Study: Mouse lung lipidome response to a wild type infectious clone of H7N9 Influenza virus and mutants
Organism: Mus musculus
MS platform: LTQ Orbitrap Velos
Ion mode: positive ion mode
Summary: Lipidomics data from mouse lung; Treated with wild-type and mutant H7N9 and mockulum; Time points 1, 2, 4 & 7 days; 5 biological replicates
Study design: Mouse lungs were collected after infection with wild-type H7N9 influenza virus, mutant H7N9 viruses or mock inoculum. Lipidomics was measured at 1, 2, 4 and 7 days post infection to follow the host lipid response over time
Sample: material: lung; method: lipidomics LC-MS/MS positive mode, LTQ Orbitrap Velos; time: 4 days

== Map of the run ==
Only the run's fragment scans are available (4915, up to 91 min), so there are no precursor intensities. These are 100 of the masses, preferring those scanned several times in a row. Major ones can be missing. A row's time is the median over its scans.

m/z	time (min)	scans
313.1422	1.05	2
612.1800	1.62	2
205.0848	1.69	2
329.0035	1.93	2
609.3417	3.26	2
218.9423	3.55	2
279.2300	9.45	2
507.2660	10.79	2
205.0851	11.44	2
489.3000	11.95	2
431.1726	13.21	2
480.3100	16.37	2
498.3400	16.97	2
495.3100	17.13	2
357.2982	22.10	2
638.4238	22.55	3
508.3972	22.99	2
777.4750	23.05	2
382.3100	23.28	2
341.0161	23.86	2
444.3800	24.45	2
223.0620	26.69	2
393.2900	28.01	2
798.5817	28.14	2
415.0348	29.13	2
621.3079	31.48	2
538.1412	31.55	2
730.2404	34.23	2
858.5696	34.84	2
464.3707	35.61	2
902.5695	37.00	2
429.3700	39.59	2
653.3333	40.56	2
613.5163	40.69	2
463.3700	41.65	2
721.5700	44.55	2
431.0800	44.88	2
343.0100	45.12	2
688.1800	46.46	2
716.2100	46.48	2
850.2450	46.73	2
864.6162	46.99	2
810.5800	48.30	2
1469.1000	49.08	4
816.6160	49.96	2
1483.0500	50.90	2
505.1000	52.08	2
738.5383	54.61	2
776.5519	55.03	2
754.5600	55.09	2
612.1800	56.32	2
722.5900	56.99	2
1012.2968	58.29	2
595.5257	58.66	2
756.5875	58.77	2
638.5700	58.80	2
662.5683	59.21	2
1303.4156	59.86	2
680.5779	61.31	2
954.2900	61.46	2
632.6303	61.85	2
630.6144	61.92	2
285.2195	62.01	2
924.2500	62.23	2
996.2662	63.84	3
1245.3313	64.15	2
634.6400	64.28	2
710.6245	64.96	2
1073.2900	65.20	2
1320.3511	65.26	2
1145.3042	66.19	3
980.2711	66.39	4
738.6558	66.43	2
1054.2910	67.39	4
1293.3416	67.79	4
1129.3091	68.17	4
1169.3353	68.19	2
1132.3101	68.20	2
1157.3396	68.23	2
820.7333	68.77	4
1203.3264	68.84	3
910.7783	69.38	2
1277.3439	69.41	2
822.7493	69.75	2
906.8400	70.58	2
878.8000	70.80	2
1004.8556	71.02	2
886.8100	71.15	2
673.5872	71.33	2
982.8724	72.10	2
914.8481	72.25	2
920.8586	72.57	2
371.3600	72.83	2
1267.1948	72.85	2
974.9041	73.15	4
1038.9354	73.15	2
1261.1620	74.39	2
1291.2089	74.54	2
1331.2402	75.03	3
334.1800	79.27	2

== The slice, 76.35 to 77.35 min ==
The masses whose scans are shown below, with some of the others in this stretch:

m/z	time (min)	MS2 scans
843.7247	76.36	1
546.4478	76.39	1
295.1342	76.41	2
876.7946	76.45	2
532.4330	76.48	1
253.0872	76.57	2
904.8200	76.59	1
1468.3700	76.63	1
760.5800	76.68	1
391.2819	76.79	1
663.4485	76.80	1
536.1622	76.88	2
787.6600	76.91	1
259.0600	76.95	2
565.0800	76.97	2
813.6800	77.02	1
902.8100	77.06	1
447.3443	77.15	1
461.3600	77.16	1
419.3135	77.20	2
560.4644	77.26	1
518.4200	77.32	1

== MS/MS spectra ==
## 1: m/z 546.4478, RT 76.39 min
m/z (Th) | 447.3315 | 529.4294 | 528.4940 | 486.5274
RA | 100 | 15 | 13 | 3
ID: Ion formula probably C34H60NO4+. A better scan would help confirm this.

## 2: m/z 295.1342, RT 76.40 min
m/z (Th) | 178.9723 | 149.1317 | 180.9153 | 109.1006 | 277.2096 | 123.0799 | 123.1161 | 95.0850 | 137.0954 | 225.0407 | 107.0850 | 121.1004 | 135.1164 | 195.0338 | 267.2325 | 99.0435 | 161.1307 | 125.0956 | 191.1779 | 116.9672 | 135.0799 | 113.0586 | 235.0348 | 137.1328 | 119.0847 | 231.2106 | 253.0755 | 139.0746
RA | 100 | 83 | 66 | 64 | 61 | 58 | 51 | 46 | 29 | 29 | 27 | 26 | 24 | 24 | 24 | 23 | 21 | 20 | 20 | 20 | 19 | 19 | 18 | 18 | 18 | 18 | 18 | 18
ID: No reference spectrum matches. No confident formula. Fragments with one fitting formula: 149.1317 C11H17+, 123.1161 C9H15+, 123.0799 C8H11O+, 109.1006 C8H13+, 95.0850 C7H11+.

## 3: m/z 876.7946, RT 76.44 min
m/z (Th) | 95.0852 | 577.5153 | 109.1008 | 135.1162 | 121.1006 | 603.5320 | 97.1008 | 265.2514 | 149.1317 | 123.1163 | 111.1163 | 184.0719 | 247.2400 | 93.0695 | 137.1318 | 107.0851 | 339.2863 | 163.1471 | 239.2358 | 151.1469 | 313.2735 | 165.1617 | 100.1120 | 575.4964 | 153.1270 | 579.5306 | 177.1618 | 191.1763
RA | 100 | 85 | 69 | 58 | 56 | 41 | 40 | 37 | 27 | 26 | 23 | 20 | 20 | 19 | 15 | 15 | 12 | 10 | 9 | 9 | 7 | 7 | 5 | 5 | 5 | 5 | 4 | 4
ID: Level 3: TG 52:2 | C55H102O6 | [M+NH4]+.

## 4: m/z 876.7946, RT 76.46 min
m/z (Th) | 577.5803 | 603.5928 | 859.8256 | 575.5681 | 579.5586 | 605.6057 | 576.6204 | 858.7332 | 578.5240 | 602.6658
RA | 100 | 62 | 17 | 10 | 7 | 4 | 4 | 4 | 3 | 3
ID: Ion formula C55H106NO6+; adduct and structure open. A better scan would help confirm this.

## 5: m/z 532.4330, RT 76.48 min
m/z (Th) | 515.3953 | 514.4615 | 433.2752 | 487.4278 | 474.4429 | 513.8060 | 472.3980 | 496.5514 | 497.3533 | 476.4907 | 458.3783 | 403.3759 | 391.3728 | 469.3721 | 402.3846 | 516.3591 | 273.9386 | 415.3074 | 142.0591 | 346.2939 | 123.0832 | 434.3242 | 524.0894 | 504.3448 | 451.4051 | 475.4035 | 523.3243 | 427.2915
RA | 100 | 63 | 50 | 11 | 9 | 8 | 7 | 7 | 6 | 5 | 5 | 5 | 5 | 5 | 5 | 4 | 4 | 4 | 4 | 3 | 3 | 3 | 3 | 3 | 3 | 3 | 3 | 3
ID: Ion formula probably C33H58NO4+.

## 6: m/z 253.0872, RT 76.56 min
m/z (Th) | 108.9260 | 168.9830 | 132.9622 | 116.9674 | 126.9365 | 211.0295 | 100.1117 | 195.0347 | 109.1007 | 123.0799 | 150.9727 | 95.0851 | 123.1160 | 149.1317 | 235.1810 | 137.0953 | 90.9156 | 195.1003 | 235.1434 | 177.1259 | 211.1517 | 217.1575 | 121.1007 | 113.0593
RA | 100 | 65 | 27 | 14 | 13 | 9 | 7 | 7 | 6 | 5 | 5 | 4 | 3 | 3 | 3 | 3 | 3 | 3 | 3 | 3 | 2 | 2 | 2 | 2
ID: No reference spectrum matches. No confident formula. Fragments with one fitting formula: 109.1007 C8H13+.

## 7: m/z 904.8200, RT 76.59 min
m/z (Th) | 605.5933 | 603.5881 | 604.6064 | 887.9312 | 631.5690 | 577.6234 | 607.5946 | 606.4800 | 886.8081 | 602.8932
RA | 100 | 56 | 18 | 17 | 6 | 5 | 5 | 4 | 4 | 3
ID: Ion formula probably C57H108NO6+. What was isolated is the M+2 isotope of that ion.

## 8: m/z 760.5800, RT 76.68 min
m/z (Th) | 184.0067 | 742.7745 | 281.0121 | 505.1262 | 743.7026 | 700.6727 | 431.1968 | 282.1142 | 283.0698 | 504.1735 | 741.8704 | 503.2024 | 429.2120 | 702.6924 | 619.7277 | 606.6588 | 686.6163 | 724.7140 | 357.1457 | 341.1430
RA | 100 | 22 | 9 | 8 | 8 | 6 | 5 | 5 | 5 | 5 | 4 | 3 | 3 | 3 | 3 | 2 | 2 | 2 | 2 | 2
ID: Ion formula C42H83NO8P+; adduct and structure open. Class: Glycerophospholipids.

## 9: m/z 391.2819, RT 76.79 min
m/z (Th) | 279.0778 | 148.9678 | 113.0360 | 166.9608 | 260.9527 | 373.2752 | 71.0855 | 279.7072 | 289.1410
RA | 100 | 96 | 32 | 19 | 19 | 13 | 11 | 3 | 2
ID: Ion formula probably C24H39O4+. Some main peaks are unassigned, so the spectrum may be mixed.

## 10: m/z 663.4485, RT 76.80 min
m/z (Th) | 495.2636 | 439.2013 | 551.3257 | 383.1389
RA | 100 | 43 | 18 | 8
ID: Fragments: 551.3257 C34H48O4P+, 495.2636 C30H40O4P+, 439.2013 C26H32O4P+. Neutral formula C42H63O4P ([M+H]+); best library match Tris(2,4-di-tert-butylphenyl)phosphate, SMILES CC(C)(C)c1ccc(OP(=O)(Oc2ccc(C(C)(C)C)cc2C(C)(C)C)Oc2ccc(C(C)(C)C)cc2C(C)(C)C)c(C(C)(C)C)c1. (Organic acids and derivatives / Organic phosphoric acids and derivatives)

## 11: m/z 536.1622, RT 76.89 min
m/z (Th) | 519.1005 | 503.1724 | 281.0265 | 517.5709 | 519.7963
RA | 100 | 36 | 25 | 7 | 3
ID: Likely siloxane background ion. A better scan would help confirm this.

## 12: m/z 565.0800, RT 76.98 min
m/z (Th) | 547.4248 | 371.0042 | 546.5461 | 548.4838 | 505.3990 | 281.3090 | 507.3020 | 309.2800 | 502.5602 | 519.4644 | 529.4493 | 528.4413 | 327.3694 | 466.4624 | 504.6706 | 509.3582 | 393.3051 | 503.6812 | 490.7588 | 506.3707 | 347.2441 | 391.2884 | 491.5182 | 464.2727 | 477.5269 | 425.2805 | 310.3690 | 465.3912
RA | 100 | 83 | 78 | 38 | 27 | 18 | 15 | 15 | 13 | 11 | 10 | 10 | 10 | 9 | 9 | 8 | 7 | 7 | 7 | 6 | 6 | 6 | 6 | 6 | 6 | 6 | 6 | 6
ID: Ion formula probably C16H27N2O16P2+.

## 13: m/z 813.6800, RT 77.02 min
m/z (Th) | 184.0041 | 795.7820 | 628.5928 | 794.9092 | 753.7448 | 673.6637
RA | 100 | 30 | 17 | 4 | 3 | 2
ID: Ion formula probably C47H94N2O6P+. A better scan would help confirm this.

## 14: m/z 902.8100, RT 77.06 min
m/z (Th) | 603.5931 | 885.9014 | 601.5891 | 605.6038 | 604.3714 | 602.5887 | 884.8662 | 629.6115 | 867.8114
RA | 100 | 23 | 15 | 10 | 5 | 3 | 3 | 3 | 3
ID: Ion formula probably C57H108NO6+.

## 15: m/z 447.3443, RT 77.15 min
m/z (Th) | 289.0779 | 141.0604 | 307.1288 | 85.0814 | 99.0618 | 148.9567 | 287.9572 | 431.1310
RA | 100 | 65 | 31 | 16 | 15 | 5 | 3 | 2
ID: Ion formula probably C28H47O4+. A better scan would help confirm this. Some main peaks are unassigned, so the spectrum may be mixed.

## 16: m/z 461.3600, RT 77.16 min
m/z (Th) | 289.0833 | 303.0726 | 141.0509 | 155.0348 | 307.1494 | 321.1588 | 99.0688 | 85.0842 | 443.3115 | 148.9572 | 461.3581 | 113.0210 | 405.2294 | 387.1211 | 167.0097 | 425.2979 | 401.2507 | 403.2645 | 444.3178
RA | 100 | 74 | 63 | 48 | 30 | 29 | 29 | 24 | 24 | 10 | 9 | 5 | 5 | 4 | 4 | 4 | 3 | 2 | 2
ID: Ion formula probably C29H49O4+. A better scan would help confirm this. Some main peaks are unassigned, so the spectrum may be mixed.

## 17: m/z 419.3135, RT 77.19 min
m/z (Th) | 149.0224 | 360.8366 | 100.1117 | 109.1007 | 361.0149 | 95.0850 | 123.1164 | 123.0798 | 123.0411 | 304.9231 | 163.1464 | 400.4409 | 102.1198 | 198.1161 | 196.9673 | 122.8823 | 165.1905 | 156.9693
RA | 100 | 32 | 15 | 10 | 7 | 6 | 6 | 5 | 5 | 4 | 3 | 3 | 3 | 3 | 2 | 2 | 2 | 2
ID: Ion C26H43O4+, likely [M+H]+ of C26H42O4; structure open. Class: Benzene and substituted derivatives.

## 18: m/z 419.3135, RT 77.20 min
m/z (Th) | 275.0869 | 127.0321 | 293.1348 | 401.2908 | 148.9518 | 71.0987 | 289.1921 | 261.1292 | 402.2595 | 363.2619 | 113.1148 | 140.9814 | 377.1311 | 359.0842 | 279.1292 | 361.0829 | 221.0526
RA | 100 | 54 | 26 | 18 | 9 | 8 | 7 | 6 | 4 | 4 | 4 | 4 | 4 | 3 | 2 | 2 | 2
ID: Ion formula C26H43O4+; adduct and structure open. A better scan would help confirm this. Some main peaks are unassigned, so the spectrum may be mixed.

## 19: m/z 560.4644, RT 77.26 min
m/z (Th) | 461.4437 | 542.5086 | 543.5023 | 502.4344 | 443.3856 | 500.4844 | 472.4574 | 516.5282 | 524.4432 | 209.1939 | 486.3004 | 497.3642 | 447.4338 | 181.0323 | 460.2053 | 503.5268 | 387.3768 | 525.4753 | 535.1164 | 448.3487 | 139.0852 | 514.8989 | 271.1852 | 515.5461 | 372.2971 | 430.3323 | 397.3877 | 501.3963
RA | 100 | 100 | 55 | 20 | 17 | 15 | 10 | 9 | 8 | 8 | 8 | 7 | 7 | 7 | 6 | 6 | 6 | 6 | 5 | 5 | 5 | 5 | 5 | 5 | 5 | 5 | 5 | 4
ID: Ion formula C35H62NO4+; adduct and structure open. A better scan would help confirm this.

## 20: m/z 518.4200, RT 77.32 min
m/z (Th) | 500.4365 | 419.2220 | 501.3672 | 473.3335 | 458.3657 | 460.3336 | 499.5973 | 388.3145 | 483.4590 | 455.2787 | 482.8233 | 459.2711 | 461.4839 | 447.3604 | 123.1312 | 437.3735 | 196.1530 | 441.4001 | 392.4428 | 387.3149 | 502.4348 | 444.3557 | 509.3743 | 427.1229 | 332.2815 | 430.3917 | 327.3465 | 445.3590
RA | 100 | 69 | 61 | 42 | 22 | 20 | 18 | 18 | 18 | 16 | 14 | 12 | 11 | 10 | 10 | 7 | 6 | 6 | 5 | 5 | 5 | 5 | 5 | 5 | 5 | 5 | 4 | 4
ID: Ion formula probably C32H56NO4+. A better scan would help confirm this. Some main peaks are unassigned, so the spectrum may be mixed.

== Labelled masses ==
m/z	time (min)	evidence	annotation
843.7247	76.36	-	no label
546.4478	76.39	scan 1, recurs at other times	tentatively C34H60NO4+ (perhaps background, or a peak's tail)
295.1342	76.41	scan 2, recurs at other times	no label (perhaps background, or a peak's tail)
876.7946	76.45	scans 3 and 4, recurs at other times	TG 52:2, C55H102O6 [M+NH4]+ (perhaps background, or a peak's tail)
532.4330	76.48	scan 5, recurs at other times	tentatively C33H58NO4+ (perhaps background, or a peak's tail)
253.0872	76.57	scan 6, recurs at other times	no label (perhaps background, or a peak's tail)
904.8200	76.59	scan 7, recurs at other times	perhaps an isotope peak of C57H108NO6+ (perhaps background, or a peak's tail)
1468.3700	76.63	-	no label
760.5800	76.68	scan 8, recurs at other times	C42H83NO8P+ (perhaps background, or a peak's tail)
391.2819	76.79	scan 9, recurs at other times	tentatively C24H39O4+ (the spectrum may be mixed) (perhaps background, or a peak's tail)
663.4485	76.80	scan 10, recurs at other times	putatively Tris(2,4-di-tert-butylphenyl)phosphate, C42H63O4P [M+H]+, usually a lab contaminant (perhaps background, or a peak's tail)
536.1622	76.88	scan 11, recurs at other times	probably a siloxane background ion (perhaps background, or a peak's tail)
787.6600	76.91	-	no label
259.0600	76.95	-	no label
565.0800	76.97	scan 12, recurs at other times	tentatively C16H27N2O16P2+ (perhaps background, or a peak's tail)
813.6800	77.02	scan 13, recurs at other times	tentatively C47H94N2O6P+ (perhaps background, or a peak's tail)
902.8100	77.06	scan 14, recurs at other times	tentatively C57H108NO6+ (perhaps background, or a peak's tail)
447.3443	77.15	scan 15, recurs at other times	tentatively C28H47O4+ (the spectrum may be mixed) (perhaps background, or a peak's tail)
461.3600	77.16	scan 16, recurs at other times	tentatively C29H49O4+ (the spectrum may be mixed) (perhaps background, or a peak's tail)
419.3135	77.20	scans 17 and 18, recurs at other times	probably C26H42O4 [M+H]+ (perhaps background, or a peak's tail)
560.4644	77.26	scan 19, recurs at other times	probably C35H62NO4+ (perhaps background, or a peak's tail)
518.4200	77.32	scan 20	tentatively C32H56NO4+ (the spectrum may be mixed)